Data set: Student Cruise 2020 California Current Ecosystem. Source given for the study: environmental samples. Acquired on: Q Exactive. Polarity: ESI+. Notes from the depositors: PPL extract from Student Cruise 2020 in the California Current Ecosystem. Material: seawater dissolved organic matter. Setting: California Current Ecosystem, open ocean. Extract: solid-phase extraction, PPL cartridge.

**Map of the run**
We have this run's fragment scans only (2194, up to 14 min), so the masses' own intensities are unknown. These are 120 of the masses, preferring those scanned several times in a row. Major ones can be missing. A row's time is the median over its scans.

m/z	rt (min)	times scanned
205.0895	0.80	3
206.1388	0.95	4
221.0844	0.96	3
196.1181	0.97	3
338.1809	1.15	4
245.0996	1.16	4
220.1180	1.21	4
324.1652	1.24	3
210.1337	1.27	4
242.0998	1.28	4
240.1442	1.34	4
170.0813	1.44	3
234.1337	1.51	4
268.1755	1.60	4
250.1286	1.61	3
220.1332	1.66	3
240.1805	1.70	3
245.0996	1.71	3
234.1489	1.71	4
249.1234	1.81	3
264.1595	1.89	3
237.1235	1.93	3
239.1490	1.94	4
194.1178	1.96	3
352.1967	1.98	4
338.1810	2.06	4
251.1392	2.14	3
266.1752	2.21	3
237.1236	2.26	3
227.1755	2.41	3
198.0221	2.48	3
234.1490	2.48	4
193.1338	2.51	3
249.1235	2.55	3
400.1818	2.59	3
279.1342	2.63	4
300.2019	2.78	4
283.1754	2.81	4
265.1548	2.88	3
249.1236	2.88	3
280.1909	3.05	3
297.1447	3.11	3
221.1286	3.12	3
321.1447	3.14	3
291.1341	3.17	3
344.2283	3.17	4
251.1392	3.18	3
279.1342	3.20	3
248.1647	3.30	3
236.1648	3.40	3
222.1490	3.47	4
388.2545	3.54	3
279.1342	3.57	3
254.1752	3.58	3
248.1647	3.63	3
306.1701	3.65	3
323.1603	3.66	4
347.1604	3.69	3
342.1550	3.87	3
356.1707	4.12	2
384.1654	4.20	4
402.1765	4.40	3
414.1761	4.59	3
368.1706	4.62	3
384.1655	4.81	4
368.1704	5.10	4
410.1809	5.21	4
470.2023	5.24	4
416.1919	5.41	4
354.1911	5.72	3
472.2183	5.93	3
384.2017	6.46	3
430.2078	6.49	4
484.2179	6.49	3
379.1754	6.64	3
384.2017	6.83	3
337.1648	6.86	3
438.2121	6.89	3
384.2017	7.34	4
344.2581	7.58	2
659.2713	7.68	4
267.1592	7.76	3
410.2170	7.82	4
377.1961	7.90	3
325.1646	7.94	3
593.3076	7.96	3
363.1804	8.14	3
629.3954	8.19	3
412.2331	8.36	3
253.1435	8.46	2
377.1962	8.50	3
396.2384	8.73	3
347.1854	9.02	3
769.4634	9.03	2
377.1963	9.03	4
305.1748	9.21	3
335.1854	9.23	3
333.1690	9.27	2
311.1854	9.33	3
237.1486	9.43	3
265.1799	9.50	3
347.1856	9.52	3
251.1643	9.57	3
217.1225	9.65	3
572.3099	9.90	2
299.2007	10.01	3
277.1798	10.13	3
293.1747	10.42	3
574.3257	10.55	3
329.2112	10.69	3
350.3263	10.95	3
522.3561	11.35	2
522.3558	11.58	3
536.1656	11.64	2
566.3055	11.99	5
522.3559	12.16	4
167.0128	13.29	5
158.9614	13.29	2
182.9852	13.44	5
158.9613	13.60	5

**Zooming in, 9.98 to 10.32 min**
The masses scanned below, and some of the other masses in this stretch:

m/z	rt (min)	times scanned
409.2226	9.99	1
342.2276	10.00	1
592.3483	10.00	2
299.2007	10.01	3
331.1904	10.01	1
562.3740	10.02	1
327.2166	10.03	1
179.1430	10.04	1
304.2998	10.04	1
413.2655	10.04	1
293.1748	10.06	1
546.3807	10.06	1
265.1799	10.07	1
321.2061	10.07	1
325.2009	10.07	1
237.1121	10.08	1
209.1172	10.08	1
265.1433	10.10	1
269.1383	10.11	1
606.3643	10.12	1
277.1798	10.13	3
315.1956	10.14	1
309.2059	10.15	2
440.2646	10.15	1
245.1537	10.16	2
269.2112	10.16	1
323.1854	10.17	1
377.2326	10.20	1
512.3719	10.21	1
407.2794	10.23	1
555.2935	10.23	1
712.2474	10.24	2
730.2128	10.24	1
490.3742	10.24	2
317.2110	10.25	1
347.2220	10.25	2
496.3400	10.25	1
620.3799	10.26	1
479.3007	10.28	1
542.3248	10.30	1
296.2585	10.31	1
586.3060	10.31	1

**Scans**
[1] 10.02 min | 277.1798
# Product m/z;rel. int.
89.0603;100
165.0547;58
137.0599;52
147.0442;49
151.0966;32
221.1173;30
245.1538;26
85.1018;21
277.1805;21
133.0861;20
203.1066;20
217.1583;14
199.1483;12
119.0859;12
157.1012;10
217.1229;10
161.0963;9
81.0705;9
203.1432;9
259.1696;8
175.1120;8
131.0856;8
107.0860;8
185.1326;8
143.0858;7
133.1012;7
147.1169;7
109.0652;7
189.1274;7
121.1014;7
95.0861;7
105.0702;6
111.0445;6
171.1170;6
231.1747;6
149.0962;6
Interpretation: Tentatively 3,5-Di-tert-butyl-4-hydroxycinnamic acid, (E)-, CC(C)(C)c1cc(C=CC(=O)O)cc(C(C)(C)C)c1O or a related isomer (C17H24O3, [M+H]+). (p = 0.50).
Chance of each structure for C17H24O3 [M+H]+: 3,5-Di-tert-butyl-4-hydroxycinnamic acid, (E)-, CC(C)(C)c1cc(C=CC(=O)O)cc(C(C)(C)C)c1O 17%; none of these 83%
Peak formulas, by exact mass: 81.0705 C6H9+; 85.1018 C6H13+; 95.0861 C7H11+; 105.0702 C8H9+; 107.0860 C8H11+; 109.0652 C7H9O+; 111.0445 C6H7O2+; 119.0859 C9H11+; 121.1014 C9H13+; 131.0856 C10H11+; 137.0599 C8H9O2+; 143.0858 C11H11+; 147.0442 C9H7O2+; 147.1169 C11H15+; 149.0962 C10H13O+; 157.1012 C12H13+; 161.0963 C11H13O+; 165.0547 C9H9O3+; 171.1170 C13H15+; 175.1120 C12H15O+; 185.1326 C14H17+; 189.1274 C13H17O+; 199.1483 C15H19+; 203.1066 C13H15O2+; 203.1432 C14H19O+; 217.1229 C14H17O2+; 221.1173 C13H17O3+; 231.1747 C16H23O+; 245.1538 C16H21O2+; 259.1696 C17H23O2+; 277.1805 precursor

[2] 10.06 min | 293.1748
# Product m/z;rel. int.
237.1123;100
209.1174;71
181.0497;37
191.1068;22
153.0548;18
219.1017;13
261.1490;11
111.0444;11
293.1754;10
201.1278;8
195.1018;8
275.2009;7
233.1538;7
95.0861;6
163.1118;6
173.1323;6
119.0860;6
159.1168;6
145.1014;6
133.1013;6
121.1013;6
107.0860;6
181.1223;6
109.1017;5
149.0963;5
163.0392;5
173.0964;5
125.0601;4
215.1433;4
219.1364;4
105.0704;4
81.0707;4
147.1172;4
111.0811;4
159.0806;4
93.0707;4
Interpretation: Likely formula C17H24O4 ([M+H]+, ion C17H25O4+). (p = 0.80).
Peak formulas, by exact mass: 95.0861 C7H11+; 105.0704 C8H9+; 107.0860 C8H11+; 109.1017 C8H13+; 111.0444 C6H7O2+; 119.0860 C9H11+; 121.1013 C9H13+; 125.0601 C7H9O2+; 149.0963 C10H13O+; 153.0548 C8H9O3+; 159.1168 C12H15+; 163.0392 C9H7O3+; 163.1118 C11H15O+; 173.0964 C12H13O+; 173.1323 C13H17+; 181.0497 C9H9O4+; 181.1223 C11H17O2+; 191.1068 C12H15O2+; 195.1018 C11H15O3+; 201.1278 C14H17O+; 209.1174 C12H17O3+; 215.1433 C15H19O+; 219.1017 C13H15O3+; 233.1538 C15H21O2+; 237.1123 C13H17O4+; 261.1490 C16H21O3+; 293.1754 precursor

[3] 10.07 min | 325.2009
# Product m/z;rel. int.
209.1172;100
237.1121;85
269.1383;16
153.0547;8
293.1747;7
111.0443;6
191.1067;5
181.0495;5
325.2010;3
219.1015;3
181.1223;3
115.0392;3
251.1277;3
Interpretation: Likely formula C18H28O5 ([M+H]+, ion C18H29O5+). (p = 0.84).
Peak formulas, by exact mass: 111.0443 C6H7O2+; 153.0547 C8H9O3+; 181.0495 C9H9O4+; 191.1067 C12H15O2+; 209.1172 C12H17O3+; 237.1121 C13H17O4+; 269.1383 C14H21O5+; 325.2010 precursor

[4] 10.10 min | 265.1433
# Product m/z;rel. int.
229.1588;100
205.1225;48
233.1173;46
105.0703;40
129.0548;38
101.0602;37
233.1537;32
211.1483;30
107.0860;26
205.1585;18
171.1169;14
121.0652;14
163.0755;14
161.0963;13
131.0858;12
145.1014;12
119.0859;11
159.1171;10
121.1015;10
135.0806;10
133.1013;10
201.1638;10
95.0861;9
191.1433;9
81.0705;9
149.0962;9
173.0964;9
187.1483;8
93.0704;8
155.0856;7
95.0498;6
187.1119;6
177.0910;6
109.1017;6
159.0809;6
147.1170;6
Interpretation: Losses from the precursor: CH4O to 233.1173, C2H4O2 to 205.1225, C6H10O4 to 119.0859. Fragments with one fitting formula: 171.1169 C13H15+, 161.0963 C11H13O+, 159.1171 C12H15+, 149.0962 C10H13O+, 147.1170 C11H15+, 135.0806 C9H11O+, 131.0858 C10H11+, 129.0548 C6H9O3+, 121.1015 C9H13+, 121.0652 C8H9O+, 119.0859 C9H11+, 109.1017 C8H13+, 107.0860 C8H11+, 105.0703 C8H9+, 101.0602 C5H9O2+, 95.0861 C7H11+, 95.0498 C6H7O+, 93.0704 C7H9+, 81.0705 C6H9+. No confident formula. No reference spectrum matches.

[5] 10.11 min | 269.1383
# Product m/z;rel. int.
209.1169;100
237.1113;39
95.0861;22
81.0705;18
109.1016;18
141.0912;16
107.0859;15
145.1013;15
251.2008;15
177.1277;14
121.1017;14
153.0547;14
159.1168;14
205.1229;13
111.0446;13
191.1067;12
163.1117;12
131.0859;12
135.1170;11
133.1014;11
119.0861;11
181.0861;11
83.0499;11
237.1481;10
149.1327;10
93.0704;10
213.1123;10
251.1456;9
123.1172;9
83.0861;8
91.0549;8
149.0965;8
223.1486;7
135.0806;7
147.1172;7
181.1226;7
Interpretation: Likely formula C14H20O5 ([M+H]+, ion C14H21O5+). (p = 0.92).
Peak formulas, by exact mass: 81.0705 C6H9+; 83.0499 C5H7O+; 83.0861 C6H11+; 91.0549 C7H7+; 93.0704 C7H9+; 95.0861 C7H11+; 107.0859 C8H11+; 109.1016 C8H13+; 111.0446 C6H7O2+; 119.0861 C9H11+; 121.1017 C9H13+; 123.1172 C9H15+; 131.0859 C10H11+; 135.0806 C9H11O+; 135.1170 C10H15+; 141.0912 C8H13O2+; 147.1172 C11H15+; 149.0965 C10H13O+; 149.1327 C11H17+; 153.0547 C8H9O3+; 159.1168 C12H15+; 163.1117 C11H15O+; 177.1277 C12H17O+; 181.0861 C10H13O3+; 181.1226 C11H17O2+; 191.1067 C12H15O2+; 205.1229 C13H17O2+; 213.1123 C11H17O4+

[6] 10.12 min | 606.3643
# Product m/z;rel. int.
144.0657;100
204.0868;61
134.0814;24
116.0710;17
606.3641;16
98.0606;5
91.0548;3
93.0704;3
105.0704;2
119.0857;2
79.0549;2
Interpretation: Fragments with one fitting formula: 144.0657 C6H10NO3+, 134.0814 C5H12NO3+, 116.0710 C5H10NO2+. Candidate ion formulas, none certain: C33H52NO9+, score 0.79. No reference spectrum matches.

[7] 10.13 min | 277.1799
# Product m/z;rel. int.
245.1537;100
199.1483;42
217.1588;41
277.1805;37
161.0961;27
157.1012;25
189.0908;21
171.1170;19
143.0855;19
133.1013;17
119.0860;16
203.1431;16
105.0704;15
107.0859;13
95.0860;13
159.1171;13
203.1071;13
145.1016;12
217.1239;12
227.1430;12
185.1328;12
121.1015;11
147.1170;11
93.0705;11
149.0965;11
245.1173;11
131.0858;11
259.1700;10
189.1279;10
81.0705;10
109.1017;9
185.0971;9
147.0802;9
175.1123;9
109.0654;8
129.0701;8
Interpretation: Ion formula C17H25O3+; adduct and structure open. (p = 1.00).
Peak formulas, by exact mass: 81.0705 C6H9+; 93.0705 C7H9+; 95.0860 C7H11+; 105.0704 C8H9+; 107.0859 C8H11+; 109.0654 C7H9O+; 109.1017 C8H13+; 119.0860 C9H11+; 121.1015 C9H13+; 129.0701 C10H9+; 131.0858 C10H11+; 143.0855 C11H11+; 147.0802 C10H11O+; 147.1170 C11H15+; 149.0965 C10H13O+; 157.1012 C12H13+; 159.1171 C12H15+; 161.0961 C11H13O+; 171.1170 C13H15+; 175.1123 C12H15O+; 185.1328 C14H17+; 189.0908 C12H13O2+; 189.1279 C13H17O+; 199.1483 C15H19+; 203.1071 C13H15O2+; 203.1431 C14H19O+; 217.1239 C14H17O2+; 217.1588 C15H21O+; 227.1430 C16H19O+; 245.1537 C16H21O2+; 259.1700 C17H23O2+; 277.1805 precursor

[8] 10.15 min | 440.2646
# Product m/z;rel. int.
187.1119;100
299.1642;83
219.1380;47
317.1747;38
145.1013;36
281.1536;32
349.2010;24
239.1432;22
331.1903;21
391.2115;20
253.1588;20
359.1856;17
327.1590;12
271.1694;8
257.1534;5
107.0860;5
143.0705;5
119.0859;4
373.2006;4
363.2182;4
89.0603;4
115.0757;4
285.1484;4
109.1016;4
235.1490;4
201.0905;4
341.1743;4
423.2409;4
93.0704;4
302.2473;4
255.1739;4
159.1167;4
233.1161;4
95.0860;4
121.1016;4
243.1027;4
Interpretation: Likely formula C23H34O7 ([M+NH4]+, ion C23H38NO7+).

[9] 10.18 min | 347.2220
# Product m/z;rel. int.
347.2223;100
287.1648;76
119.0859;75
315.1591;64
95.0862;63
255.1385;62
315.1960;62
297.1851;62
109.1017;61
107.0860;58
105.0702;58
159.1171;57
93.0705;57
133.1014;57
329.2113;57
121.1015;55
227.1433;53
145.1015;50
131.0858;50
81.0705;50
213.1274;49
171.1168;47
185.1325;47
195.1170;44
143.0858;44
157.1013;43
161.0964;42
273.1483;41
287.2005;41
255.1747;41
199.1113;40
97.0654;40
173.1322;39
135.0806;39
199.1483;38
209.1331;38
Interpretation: Ion formula C21H31O4+; adduct and structure open. (p = 1.00).
Peak formulas, by exact mass: 81.0705 C6H9+; 93.0705 C7H9+; 95.0862 C7H11+; 97.0654 C6H9O+; 105.0702 C8H9+; 107.0860 C8H11+; 109.1017 C8H13+; 119.0859 C9H11+; 121.1015 C9H13+; 131.0858 C10H11+; 135.0806 C9H11O+; 143.0858 C11H11+; 157.1013 C12H13+; 159.1171 C12H15+; 161.0964 C11H13O+; 171.1168 C13H15+; 173.1322 C13H17+; 185.1325 C14H17+; 199.1483 C15H19+; 213.1274 C15H17O+; 227.1433 C16H19O+; 255.1747 C18H23O+; 287.1648 C18H23O3+; 297.1851 C20H25O2+; 315.1960 C20H27O3+; 329.2113 C21H29O3+; 347.2223 precursor

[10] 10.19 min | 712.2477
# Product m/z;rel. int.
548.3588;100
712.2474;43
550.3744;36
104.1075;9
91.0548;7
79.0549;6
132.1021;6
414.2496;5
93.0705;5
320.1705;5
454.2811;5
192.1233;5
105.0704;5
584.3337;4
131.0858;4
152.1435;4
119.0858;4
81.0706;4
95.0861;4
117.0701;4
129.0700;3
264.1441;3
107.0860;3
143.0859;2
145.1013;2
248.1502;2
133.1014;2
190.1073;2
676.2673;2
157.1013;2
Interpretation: Fragments with one fitting formula: 132.1021 C6H14NO2+, 104.1075 C5H14NO+, 93.0705 C7H9+, 91.0548 C7H7+, 79.0549 C6H7+. No confident formula. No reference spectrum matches.

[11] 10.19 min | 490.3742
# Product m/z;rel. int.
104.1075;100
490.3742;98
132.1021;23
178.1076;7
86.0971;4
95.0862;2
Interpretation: [M+H]+ of C26H51NO7; probably LDGCC 16:0, CCCCCCCCCCCCCCCC(=O)OCC(O)COC(OCC[N+](C)(C)C)C(=O)[O-] or a near isomer. (p = 0.82).
Peak formulas, by exact mass: 86.0971 C5H12N+; 104.1075 C5H14NO+; 132.1021 C6H14NO2+; 178.1076 C7H16NO4+; 490.3742 precursor

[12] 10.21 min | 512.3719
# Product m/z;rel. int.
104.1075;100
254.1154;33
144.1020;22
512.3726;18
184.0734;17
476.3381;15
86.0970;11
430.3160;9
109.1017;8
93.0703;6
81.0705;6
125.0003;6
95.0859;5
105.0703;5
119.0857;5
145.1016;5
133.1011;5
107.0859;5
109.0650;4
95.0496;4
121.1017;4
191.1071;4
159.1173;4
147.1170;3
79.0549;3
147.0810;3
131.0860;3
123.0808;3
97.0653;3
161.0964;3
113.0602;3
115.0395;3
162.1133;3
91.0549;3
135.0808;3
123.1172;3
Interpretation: Likely formula C25H54NO7P ([M+H]+, ion C25H55NO7P+). (p = 0.89). Likely class: Glycerophospholipids.
Chance of each structure for C25H54NO7P [M+H]+: 1-O-(2-methoxyhexadecyl)-glycerol-3-phosphocholine, CCCCCCCCCCCCCCC(COCC(O)COP(=O)([O-])OCC[N+](C)(C)C)OC 23%; none of these 77%
Peak formulas, by exact mass: 81.0705 C6H9+; 86.0970 C5H12N+; 93.0703 C7H9+; 95.0496 C6H7O+; 95.0859 C7H11+; 104.1075 C5H14NO+; 105.0703 C8H9+; 107.0859 C8H11+; 109.0650 C7H9O+; 109.1017 C8H13+; 119.0857 C9H11+; 121.1017 C9H13+; 125.0003 C2H6O4P+; 144.1020 C7H14NO2+; 184.0734 C5H15NO4P+; 254.1154 C9H21NO5P+; 512.3726 precursor

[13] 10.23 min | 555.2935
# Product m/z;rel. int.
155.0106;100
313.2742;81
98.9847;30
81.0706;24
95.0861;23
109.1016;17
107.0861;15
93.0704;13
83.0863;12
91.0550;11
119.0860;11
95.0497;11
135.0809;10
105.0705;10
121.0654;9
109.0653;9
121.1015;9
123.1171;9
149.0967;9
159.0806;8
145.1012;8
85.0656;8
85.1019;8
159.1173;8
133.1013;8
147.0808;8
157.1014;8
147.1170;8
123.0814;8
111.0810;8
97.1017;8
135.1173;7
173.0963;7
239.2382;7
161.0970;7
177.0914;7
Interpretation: Best ion formula, uncertain: C30H44NaO8+. (p = 0.57).
Peak formulas, by exact mass: 81.0706 C6H9+; 83.0863 C6H11+; 85.0656 C5H9O+; 85.1019 C6H13+; 91.0550 C7H7+; 93.0704 C7H9+; 95.0497 C6H7O+; 95.0861 C7H11+; 97.1017 C7H13+; 105.0705 C8H9+; 107.0861 C8H11+; 109.0653 C7H9O+; 109.1016 C8H13+; 111.0810 C7H11O+; 119.0860 C9H11+; 121.0654 C8H9O+; 121.1015 C9H13+; 123.0814 C8H11O+; 123.1171 C9H15+; 135.0809 C9H11O+; 135.1173 C10H15+; 147.0808 C10H11O+; 147.1170 C11H15+; 149.0967 C10H13O+; 157.1014 C12H13+; 159.0806 C11H11O+; 159.1173 C12H15+; 161.0970 C11H13O+; 173.0963 C12H13O+; 177.0914 C11H13O2+; 239.2382 C16H31O+; 313.2742 C19H37O3+

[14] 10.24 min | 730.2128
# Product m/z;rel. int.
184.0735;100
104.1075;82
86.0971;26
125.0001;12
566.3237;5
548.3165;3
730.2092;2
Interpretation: Fragments with one fitting formula: 104.1075 C5H14NO+, 86.0971 C5H12N+. No confident formula. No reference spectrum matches.

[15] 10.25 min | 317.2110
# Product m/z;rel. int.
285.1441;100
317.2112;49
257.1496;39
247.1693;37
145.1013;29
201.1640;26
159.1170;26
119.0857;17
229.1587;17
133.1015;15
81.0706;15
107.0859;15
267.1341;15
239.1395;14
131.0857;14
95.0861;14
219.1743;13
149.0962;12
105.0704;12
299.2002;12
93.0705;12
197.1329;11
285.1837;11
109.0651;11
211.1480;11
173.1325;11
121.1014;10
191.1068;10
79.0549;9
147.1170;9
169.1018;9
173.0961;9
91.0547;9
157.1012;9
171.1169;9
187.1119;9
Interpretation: Ion formula C20H29O3+; adduct and structure open. (p = 1.00).
Peak formulas, by exact mass: 79.0549 C6H7+; 81.0706 C6H9+; 91.0547 C7H7+; 93.0705 C7H9+; 95.0861 C7H11+; 105.0704 C8H9+; 107.0859 C8H11+; 109.0651 C7H9O+; 119.0857 C9H11+; 121.1014 C9H13+; 131.0857 C10H11+; 147.1170 C11H15+; 149.0962 C10H13O+; 157.1012 C12H13+; 159.1170 C12H15+; 169.1018 C13H13+; 171.1169 C13H15+; 173.0961 C12H13O+; 173.1325 C13H17+; 187.1119 C13H15O+; 191.1068 C12H15O2+; 197.1329 C15H17+; 201.1640 C15H21+; 211.1480 C16H19+; 219.1743 C15H23O+; 229.1587 C16H21O+; 247.1693 C16H23O2+; 317.2112 precursor

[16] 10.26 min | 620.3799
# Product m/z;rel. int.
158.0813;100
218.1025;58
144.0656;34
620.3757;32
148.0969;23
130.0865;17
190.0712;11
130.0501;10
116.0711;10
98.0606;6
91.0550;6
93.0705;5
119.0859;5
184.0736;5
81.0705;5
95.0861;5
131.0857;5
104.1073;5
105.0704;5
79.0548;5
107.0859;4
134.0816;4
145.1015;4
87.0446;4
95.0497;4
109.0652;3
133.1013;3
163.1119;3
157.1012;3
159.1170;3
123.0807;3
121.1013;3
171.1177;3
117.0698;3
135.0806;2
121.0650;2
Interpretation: Candidate ion formulas, none certain: C34H54NO9+, score 0.80. Assuming C34H54NO9+: fragments: 218.1025 C9H16NO5+, 190.0712 C7H12NO5+, 158.0813 C7H12NO3+, 131.0857 C10H11+, 119.0859 C9H11+, 107.0859 C8H11+, 105.0704 C8H9+, 95.0861 C7H11+, 93.0705 C7H9+, 91.0550 C7H7+, 81.0705 C6H9+, 79.0548 C6H7+. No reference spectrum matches.

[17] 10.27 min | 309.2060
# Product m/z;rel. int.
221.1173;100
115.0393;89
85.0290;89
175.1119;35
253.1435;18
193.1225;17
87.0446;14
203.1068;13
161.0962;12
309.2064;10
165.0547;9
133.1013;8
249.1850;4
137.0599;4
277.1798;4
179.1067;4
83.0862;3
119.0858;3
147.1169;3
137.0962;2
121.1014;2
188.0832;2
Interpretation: Likely formula C18H28O4 ([M+H]+, ion C18H29O4+). (p = 0.84).
Peak formulas, by exact mass: 85.0290 C4H5O2+; 87.0446 C4H7O2+; 115.0393 C5H7O3+; 161.0962 C11H13O+; 165.0547 C9H9O3+; 175.1119 C12H15O+; 193.1225 C12H17O2+; 221.1173 C13H17O3+; 249.1850 C16H25O2+; 253.1435 C14H21O4+; 309.2064 precursor

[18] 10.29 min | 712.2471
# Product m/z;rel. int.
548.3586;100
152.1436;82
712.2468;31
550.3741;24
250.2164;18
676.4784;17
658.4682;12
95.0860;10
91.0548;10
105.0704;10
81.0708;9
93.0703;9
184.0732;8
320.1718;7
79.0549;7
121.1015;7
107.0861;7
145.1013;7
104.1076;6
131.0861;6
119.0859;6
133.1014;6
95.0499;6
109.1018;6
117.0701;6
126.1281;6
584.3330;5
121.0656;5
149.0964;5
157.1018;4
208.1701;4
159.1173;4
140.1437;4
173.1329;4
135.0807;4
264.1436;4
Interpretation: Fragments with one fitting formula: 152.1436 C10H18N+, 131.0861 C10H11+, 126.1281 C8H16N+, 121.1015 C9H13+, 119.0859 C9H11+, 117.0701 C9H9+, 109.1018 C8H13+, 107.0861 C8H11+, 105.0704 C8H9+, 104.1076 C5H14NO+, 95.0860 C7H11+, 95.0499 C6H7O+, 93.0703 C7H9+, 91.0548 C7H7+, 79.0549 C6H7+. No confident formula. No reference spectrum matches.

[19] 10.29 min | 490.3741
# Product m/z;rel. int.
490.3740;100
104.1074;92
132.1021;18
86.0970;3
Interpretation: [M+H]+ of C26H51NO7; probably LDGCC 16:0, CCCCCCCCCCCCCCCC(=O)OCC(O)COC(OCC[N+](C)(C)C)C(=O)[O-] or a near isomer. (p = 0.84).
Peak formulas, by exact mass: 104.1074 C5H14NO+; 132.1021 C6H14NO2+; 490.3740 precursor

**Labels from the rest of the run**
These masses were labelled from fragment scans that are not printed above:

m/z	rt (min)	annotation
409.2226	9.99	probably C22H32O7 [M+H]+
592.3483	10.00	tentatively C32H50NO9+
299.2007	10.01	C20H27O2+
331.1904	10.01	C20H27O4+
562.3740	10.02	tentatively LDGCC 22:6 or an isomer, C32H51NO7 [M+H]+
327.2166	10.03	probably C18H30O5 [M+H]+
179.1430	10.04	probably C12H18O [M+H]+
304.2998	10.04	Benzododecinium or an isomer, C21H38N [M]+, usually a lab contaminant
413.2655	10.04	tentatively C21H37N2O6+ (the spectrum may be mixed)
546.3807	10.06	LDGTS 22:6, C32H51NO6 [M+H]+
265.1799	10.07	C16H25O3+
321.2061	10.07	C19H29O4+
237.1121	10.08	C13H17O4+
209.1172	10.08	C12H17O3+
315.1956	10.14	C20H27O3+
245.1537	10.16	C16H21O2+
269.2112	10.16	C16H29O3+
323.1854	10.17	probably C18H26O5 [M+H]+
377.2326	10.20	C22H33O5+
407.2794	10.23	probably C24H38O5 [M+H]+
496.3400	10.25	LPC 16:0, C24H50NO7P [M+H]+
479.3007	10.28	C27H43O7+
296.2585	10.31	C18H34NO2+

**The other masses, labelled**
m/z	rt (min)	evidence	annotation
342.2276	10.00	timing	probably [M+NH4]+ of the molecule that gives 325.2009 (C18H28O5)
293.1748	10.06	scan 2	probably C17H24O4 [M+H]+
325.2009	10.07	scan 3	probably C18H28O5 [M+H]+
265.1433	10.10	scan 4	unlabelled
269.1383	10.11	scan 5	probably C14H20O5 [M+H]+
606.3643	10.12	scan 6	unlabelled
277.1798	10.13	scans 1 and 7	tentatively 3,5-Di-tert-butyl-4-hydroxycinnamic acid, (E)- or an isomer, C17H24O3 [M+H]+, usually a lab contaminant
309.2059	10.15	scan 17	probably C18H28O4 [M+H]+
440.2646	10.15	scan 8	probably C23H34O7 [M+NH4]+
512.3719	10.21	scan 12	probably C25H54NO7P [M+H]+
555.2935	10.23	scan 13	tentatively C30H44NaO8+
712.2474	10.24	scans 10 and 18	unlabelled
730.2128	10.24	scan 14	unlabelled
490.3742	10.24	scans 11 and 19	likely LDGCC 16:0 or an isomer, C26H51NO7 [M+H]+
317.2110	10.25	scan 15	C20H29O3+
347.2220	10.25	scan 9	C21H31O4+
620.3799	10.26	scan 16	unlabelled
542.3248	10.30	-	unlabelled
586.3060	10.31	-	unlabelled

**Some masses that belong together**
- At 10.07 min, 2 masses probably come from one molecule, C18H28O5: 325.2009 [M+H]+ and 342.2276 [M+NH4]+.